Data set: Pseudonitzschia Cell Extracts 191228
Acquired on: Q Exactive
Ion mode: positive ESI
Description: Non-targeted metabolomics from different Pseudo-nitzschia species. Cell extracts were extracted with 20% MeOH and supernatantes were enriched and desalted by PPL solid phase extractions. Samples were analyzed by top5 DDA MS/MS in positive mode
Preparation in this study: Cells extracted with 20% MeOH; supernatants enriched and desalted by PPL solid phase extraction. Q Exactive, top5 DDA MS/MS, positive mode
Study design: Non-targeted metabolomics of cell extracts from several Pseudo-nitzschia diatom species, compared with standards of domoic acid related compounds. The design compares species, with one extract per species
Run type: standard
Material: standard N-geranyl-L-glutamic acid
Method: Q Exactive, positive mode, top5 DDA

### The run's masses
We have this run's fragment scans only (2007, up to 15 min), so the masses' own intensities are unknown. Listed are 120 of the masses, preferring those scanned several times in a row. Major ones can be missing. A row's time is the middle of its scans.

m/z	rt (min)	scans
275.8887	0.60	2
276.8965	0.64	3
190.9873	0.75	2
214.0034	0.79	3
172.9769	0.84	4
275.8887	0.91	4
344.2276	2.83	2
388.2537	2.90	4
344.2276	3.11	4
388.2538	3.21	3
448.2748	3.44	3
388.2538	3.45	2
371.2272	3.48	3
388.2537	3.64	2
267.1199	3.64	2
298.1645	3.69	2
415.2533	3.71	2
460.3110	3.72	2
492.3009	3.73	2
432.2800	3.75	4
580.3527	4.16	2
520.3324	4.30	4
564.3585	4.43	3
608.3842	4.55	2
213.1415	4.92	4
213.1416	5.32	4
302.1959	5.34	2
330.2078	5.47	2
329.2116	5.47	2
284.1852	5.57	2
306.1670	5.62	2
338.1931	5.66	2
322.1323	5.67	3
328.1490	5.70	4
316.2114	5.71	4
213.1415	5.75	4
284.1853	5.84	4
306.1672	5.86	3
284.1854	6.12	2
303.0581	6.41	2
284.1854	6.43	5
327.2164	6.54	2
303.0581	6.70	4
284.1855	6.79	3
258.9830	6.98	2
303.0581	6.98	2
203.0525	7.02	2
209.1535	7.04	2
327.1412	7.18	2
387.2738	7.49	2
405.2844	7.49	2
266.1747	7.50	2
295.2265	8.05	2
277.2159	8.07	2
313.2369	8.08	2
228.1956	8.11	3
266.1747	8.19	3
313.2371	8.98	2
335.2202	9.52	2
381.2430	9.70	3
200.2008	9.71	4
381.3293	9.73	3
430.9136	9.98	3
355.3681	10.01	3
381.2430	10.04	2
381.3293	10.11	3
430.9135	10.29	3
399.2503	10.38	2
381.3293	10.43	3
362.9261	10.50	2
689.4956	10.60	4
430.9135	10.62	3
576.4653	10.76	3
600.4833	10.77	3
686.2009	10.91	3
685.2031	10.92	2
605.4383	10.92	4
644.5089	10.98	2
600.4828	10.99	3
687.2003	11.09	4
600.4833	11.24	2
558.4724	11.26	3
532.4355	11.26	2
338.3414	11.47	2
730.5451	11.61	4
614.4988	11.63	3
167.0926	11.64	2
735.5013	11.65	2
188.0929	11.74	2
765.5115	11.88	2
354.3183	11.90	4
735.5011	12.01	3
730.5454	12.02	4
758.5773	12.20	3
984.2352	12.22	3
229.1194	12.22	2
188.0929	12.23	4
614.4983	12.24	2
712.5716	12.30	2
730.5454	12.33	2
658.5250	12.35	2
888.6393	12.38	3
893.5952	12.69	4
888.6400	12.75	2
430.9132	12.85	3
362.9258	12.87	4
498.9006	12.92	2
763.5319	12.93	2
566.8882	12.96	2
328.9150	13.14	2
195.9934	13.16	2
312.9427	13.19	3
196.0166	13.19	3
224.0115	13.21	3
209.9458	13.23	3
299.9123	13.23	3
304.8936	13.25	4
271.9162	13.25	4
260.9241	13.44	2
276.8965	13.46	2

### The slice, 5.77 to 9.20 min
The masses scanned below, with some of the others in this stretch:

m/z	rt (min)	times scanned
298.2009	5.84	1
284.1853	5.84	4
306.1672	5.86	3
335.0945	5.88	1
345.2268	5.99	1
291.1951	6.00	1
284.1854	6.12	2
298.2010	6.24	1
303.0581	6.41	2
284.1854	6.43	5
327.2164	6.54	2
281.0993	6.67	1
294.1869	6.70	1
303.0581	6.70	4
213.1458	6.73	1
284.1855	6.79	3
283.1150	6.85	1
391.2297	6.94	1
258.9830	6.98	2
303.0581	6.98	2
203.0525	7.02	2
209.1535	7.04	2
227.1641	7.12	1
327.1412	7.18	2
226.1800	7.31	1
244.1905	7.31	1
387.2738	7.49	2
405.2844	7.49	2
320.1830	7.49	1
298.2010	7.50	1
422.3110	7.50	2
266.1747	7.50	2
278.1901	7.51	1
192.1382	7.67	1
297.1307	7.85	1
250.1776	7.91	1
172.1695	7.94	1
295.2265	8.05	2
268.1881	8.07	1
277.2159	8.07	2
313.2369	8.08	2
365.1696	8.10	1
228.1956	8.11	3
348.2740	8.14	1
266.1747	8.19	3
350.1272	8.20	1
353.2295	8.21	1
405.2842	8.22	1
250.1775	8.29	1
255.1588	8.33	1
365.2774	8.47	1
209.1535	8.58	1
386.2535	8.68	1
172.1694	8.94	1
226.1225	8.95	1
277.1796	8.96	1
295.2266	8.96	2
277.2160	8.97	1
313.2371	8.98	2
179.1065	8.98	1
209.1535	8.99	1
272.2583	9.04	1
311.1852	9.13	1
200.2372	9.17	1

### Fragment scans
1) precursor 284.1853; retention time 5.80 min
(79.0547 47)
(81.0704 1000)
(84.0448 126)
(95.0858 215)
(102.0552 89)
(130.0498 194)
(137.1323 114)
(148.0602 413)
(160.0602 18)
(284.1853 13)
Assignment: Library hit: N-geranyl-L-glutamic acid; C15H26NO4; [M]+; CC(C)=CCCC(C)=CC[NH2+]C(CCC(=O)O)C(=O)O. Class: Organic acids and derivatives > Carboxylic acids and derivatives.

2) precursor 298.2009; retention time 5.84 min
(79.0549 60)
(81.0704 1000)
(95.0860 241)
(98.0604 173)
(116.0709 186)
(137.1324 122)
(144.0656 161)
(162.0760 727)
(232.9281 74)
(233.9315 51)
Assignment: Likely formula C16H27NO4 ([M+H]+, ion C16H28NO4+). (p = 0.93). Likely class: Carboxylic acids and derivatives.
Possible structures for C16H27NO4 [M+H]+ (probability): COC(=O)CCC(NCC=C(C)CCC=C(C)C)C(=O)O (in silico) (0.16); something else (0.84)

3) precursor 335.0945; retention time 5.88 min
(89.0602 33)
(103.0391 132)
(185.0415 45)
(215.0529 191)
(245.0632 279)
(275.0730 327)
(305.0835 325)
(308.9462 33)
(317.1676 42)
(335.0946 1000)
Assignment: Likely formula C11H20O10 ([M+Na]+, ion C11H20NaO10+).

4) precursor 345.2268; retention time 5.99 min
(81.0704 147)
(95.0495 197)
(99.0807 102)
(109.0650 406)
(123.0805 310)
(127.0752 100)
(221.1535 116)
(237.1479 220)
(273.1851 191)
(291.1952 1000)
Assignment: Likely formula C18H32O6 ([M+H]+, ion C18H33O6+). (p = 0.97).
Possible structures for C18H32O6 [M+H]+ (probability): delta14-9-PhytoF, CCC(O)C=CC(O)C1CC(O)C(CCCCCCCC(=O)O)O1 (0.08); FA 18:2+4O, CCC(O)C1CC(O)C(C=CC(O)CCCCCCCC(=O)O)O1 (0.05); delta14-10-PhytoF, CCC(O)C=CC1OC(C(O)CCCCCCCC(=O)O)CC1O (0.04); something else (0.83)

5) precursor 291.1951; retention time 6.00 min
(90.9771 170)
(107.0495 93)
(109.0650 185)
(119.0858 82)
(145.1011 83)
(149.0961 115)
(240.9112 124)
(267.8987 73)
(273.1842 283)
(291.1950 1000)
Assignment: Ion formula C18H27O3+; adduct and structure open. (p = 1.00)

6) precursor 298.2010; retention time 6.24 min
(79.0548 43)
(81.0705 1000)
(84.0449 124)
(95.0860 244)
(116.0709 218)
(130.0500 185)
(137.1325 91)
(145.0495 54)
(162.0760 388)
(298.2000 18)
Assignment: Likely formula C16H27NO4 ([M+H]+, ion C16H28NO4+). (p = 0.98). Likely class: Carboxylic acids and derivatives.
Possible structures for C16H27NO4 [M+H]+ (probability): COC(=O)CCC(NCC=C(C)CCC=C(C)C)C(=O)O (in silico) (0.16); something else (0.84)

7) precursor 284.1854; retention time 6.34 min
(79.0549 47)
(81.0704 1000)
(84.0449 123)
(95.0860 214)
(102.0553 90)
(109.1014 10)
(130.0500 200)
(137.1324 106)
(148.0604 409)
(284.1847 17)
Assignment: N-geranyl-L-glutamic acid, C15H26NO4, [M]+, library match (level 2). SMILES C(=O)(O)C(CCC(=O)O)[NH2+]CC=C(C)CCC=C(C)C. Class: Carboxylic acids and derivatives.

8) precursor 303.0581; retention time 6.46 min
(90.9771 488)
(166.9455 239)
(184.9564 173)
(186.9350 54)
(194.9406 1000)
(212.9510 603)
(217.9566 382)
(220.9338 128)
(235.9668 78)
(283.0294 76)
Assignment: Reads as inorganic or metal-containing ion. (p = 0.80)

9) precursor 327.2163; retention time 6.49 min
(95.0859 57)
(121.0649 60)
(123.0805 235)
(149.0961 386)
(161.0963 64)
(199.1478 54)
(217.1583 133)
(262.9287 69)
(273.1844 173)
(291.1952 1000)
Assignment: Losses from the precursor: 2 H2O to 291.1952, 3 H2O to 273.1844. Likely formula C18H30O5 ([M+H]+, ion C18H31O5+). (p = 0.86)

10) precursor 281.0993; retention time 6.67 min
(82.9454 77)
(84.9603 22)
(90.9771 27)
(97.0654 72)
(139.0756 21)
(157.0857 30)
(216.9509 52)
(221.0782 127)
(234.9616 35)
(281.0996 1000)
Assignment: Likely formula C12H18O6 ([M+Na]+, ion C12H18NaO6+). (p = 0.97) Likely class: Carboxylic acids and derivatives.

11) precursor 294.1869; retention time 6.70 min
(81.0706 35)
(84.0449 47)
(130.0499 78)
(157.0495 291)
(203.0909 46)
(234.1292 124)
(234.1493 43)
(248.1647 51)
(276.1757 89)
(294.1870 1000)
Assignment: Unknown.

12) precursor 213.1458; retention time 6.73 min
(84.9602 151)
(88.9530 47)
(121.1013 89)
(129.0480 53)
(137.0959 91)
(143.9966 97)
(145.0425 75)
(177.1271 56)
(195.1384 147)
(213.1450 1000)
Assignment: Unknown.

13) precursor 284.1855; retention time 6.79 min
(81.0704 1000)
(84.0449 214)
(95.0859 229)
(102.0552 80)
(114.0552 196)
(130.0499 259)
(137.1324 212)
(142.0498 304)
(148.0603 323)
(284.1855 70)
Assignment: [M+H]+, C15H25NO4, CC(C)=CCCC(C)=CCNC(CCC(=O)O)C(=O)O, N-geranyl-L-glutamic acid [level 2]. Class: Organic acids and derivatives > Carboxylic acids and derivatives.

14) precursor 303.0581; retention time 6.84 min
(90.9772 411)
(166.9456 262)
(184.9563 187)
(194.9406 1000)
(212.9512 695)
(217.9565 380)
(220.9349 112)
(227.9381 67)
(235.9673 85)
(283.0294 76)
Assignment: Reads as inorganic or metal-containing ion. (p = 0.80)

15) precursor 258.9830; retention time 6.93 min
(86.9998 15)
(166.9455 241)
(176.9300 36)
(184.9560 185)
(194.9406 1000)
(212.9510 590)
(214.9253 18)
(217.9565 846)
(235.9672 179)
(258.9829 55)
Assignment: Reads as inorganic or metal-containing ion. (p = 0.80)

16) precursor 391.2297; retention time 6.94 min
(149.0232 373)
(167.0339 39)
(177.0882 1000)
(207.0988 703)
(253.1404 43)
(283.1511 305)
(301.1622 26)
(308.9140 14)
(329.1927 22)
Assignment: C15H30N6O6, seen as [M+H]+. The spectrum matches Hexa(methoxymethyl)melamine, COCN(COC)c1nc(N(COC)COC)nc(N(COC)COC)n1 (MSI level 2). Class: Organonitrogen compounds.

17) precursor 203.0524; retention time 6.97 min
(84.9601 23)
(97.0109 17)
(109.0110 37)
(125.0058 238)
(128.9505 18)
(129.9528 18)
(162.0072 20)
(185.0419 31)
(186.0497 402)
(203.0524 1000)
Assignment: Losses from the precursor: C6H6 to 125.0058. [M+H]+ of C12H10OS; best candidate, uncertain: Diphenylsulfoxide, [O-][S+](c1ccccc1)c1ccccc1. (p = 0.65). Likely class: Benzene and substituted derivatives.
Possible structures for C12H10OS [M+H]+ (probability): Diphenylsulfoxide, [O-][S+](c1ccccc1)c1ccccc1 (0.65); something else (0.35)

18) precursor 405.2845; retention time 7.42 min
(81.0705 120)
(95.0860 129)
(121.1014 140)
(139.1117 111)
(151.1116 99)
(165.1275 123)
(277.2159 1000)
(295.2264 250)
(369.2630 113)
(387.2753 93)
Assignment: A weak lead: MG 18:1;O3, C21H40O7, [M+H]+. (p = 0.54)

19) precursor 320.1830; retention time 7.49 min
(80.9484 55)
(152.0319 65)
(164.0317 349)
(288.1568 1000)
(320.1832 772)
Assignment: Losses from the precursor: CH4O to 288.1568. Best ion formula, uncertain: C16H27NNaO4+. (p = 0.57)

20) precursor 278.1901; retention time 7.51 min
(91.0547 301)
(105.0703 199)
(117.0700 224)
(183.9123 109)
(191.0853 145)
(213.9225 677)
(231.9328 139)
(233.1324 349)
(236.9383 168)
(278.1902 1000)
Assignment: Losses from the precursor: C2H7N to 233.1324. Ion formula C20H24N+; adduct and structure open. (p = 1.00) Likely class: Dibenzocycloheptenes.

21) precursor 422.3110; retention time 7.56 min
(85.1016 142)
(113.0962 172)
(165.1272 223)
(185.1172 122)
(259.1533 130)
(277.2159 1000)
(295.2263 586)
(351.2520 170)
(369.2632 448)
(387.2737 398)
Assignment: Comes out with scan 18, and the two masses fit one molecule, C21H40O7, as [M+H]+ there and [M+NH4]+ here. A weak lead: MG 18:1;O3, C21H40O7, [M+NH4]+. (p = 0.51)

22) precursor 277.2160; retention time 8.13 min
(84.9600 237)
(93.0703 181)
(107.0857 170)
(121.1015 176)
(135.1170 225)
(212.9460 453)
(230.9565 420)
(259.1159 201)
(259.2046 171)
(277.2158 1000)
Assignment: Ion formula C18H29O2+; adduct and structure open. (p = 1.00)

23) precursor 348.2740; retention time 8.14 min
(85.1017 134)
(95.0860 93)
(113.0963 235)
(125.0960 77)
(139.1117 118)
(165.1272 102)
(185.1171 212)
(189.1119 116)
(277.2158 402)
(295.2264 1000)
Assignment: A weak lead: FA 18:1;O3, C18H34O5, [M+NH4]+. (p = 0.58)

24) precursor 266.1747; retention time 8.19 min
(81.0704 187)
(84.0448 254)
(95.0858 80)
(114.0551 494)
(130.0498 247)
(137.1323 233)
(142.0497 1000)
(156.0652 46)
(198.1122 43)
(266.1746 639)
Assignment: Losses from the precursor: C5H7NO3 to 137.1323. Likely formula C15H23NO3 ([M+H]+, ion C15H24NO3+). (p = 0.88).
Possible structures (probability): CC(C)=CCCC(C)=CCN1C(=O)CCC1C(=O)O as [M+H]+ (in silico) (0.16); N-geranyl-L-glutamic acid, CC(C)=CCCC(C)=CCNC(CCC(=O)O)C(=O)O as [M+H-H2O]+ (0.09); CC(C)=CCCC(C)=CCN1CC(C(=O)O)CC1=O as [M+H]+ (0.04); something else (0.71)

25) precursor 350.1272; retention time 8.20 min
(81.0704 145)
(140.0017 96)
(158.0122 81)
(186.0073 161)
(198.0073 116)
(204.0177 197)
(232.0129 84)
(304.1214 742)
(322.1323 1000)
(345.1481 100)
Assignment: Reads as metal adduct ion. (p = 0.52)

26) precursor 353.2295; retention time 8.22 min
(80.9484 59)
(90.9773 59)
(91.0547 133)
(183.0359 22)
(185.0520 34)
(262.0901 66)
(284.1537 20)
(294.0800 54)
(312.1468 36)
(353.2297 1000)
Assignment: Appears at about the same time as scan 23, and the two masses fit one molecule, C18H34O5, as [M+NH4]+ there and [M+Na]+ here. So this ion is probably C18H34NaO5+.

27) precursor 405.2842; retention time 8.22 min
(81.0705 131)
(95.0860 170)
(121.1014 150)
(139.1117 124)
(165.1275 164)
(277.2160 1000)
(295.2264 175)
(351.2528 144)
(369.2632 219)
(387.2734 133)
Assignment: Losses from the precursor: 2 H2O to 369.2632, 3 H2O to 351.2528. A weak lead: MG 18:1;O3, C21H40O7, [M+H]+. (p = 0.54)

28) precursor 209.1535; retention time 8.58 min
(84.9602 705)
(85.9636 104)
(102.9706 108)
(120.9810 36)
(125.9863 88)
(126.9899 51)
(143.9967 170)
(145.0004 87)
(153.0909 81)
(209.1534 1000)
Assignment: Losses from the precursor: C4H8 to 153.0909. Likely formula C13H20O2 ([M+H]+, ion C13H21O2+). Some main peaks are unassigned, so the spectrum may be mixed.

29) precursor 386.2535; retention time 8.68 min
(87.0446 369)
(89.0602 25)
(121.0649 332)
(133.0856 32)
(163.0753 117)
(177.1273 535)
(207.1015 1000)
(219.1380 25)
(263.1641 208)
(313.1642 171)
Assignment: Tentatively Cc1cc(CCC(=O)OCCOCCOCCO)cc(C(C)(C)C)c1O or a related isomer (C20H32O6, [M+NH4]+). (p = 0.53). Likely class: Benzene and substituted derivatives.
Possible structures for C20H32O6 [M+NH4]+ (probability): Cc1cc(CCC(=O)OCCOCCOCCO)cc(C(C)(C)C)c1O (0.47); something else (0.53)

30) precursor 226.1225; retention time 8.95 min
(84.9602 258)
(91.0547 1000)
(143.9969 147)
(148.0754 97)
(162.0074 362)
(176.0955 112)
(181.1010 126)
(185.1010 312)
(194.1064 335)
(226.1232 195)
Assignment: Losses from the precursor: CH3NO to 181.1010. Best ion formula, uncertain: C15H16NO+. Some main peaks are unassigned, so the spectrum may be mixed.

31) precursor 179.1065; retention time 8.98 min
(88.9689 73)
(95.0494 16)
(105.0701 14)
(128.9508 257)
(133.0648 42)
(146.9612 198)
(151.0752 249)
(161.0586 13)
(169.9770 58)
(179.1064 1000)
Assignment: Losses from the precursor: C2H4 to 151.0752, C2H6O to 133.0648. Likely formula C11H14O2 ([M+H]+, ion C11H15O2+).

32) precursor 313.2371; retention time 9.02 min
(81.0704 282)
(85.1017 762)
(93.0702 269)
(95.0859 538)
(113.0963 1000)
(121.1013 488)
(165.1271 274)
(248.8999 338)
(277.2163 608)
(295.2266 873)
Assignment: Ion formula C18H33O4+; adduct and structure open. (p = 0.99)

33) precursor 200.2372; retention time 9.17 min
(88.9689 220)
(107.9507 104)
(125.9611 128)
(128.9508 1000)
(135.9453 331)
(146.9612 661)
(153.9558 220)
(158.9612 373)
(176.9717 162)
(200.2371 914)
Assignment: Best ion formula, uncertain: C13H30N+. The call may need more than this one scan. Some main peaks are unassigned, so the spectrum may be mixed.

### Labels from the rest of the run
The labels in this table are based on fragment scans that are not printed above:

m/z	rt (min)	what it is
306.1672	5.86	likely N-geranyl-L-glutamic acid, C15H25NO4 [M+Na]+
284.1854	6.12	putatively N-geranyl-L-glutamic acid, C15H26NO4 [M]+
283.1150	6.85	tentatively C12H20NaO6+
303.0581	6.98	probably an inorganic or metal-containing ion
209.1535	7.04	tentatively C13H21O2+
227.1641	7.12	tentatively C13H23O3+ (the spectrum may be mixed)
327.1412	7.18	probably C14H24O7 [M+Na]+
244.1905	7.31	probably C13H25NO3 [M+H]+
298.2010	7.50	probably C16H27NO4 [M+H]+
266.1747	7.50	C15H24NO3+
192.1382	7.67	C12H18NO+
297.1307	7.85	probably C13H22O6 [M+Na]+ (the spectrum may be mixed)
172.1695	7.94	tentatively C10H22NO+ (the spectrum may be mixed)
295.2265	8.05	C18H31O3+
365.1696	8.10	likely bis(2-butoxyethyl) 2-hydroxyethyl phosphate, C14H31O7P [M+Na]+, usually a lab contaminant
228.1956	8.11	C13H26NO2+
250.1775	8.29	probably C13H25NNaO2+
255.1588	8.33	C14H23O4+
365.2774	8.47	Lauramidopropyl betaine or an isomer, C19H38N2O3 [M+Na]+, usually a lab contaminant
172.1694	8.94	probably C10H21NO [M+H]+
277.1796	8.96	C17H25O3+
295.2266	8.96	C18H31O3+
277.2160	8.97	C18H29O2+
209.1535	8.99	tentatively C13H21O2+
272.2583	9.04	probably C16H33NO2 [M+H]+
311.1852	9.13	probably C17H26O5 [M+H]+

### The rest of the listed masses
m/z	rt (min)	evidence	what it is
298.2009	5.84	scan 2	probably C16H27NO4 [M+H]+
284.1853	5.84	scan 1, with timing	putatively N-geranyl-L-glutamic acid, C15H26NO4 [M]+, though it may just be [M+H]+ of the molecule that gives 306.1672 (likely N-geranyl-L-glutamic acid)
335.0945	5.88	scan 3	probably C11H20O10 [M+Na]+
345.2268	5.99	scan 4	probably C18H32O6 [M+H]+
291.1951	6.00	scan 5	C18H27O3+
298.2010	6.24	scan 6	probably C16H27NO4 [M+H]+
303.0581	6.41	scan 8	probably an inorganic or metal-containing ion
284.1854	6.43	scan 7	putatively N-geranyl-L-glutamic acid, C15H26NO4 [M]+
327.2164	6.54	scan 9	probably C18H30O5 [M+H]+
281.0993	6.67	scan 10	probably C12H18O6 [M+Na]+
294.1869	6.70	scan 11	not assigned
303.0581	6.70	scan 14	probably an inorganic or metal-containing ion
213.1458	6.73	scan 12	not assigned
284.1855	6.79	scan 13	putatively N-geranyl-L-glutamic acid, C15H25NO4 [M+H]+
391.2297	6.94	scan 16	putatively Hexa(methoxymethyl)melamine, C15H30N6O6 [M+H]+, usually a lab contaminant
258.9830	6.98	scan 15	probably an inorganic or metal-containing ion
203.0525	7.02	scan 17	tentatively Diphenylsulfoxide, C12H10OS [M+H]+, usually a lab contaminant
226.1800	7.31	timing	probably [M+H-H2O]+ of the molecule that gives 244.1905 (C13H25NO3)
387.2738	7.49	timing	probably [M+H-H2O]+ of the molecule that gives 405.2844 (tentatively MG 18:1;O3)
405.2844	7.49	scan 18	tentatively MG 18:1;O3, C21H40O7 [M+H]+
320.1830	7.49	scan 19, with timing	probably [M+Na]+ of the molecule that gives 298.2010 (C16H27NO4)
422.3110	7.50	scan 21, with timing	probably [M+NH4]+ of the molecule that gives 405.2844 (tentatively MG 18:1;O3)
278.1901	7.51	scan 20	C20H24N+
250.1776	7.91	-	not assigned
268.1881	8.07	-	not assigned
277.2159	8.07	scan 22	C18H29O2+
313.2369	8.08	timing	probably [M+H-H2O]+ of the molecule that gives 348.2740 (tentatively FA 18:1;O3)
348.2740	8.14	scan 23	tentatively FA 18:1;O3, C18H34O5 [M+NH4]+
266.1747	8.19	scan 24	probably C15H23NO3 [M+H]+
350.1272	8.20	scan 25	probably a metal adduct ion
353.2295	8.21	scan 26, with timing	probably [M+Na]+ of the molecule that gives 348.2740 (tentatively FA 18:1;O3)
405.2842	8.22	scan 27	tentatively MG 18:1;O3, C21H40O7 [M+H]+
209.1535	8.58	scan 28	probably C13H20O2 [M+H]+ (the spectrum may be mixed)
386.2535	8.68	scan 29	tentatively Cc1cc(CCC(=O)OCCOCCOCCO)cc(C(C)(C)C)c1O or an isomer, C20H32O6 [M+NH4]+, usually a lab contaminant
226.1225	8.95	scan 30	tentatively C15H16NO+ (the spectrum may be mixed)
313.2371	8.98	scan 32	C18H33O4+
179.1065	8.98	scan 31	probably C11H14O2 [M+H]+
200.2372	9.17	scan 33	tentatively C13H30N+ (the spectrum may be mixed)

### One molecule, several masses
- At 7.31 min, 2 masses probably come from one molecule, C13H25NO3: 244.1905 [M+H]+ and 226.1800 [M+H-H2O]+.
- At 7.49 min, 3 masses probably come from one molecule, tentatively MG 18:1;O3 (C21H40O7): 405.2844 [M+H]+, 422.3110 [M+NH4]+ and 387.2738 [M+H-H2O]+.
- At 7.50 min, 2 masses probably come from one molecule, C16H27NO4: 298.2010 [M+H]+ and 320.1830 [M+Na]+.
- At 8.14 min, 3 masses probably come from one molecule, tentatively FA 18:1;O3 (C18H34O5): 348.2740 [M+NH4]+, 353.2295 [M+Na]+ and 313.2369 [M+H-H2O]+.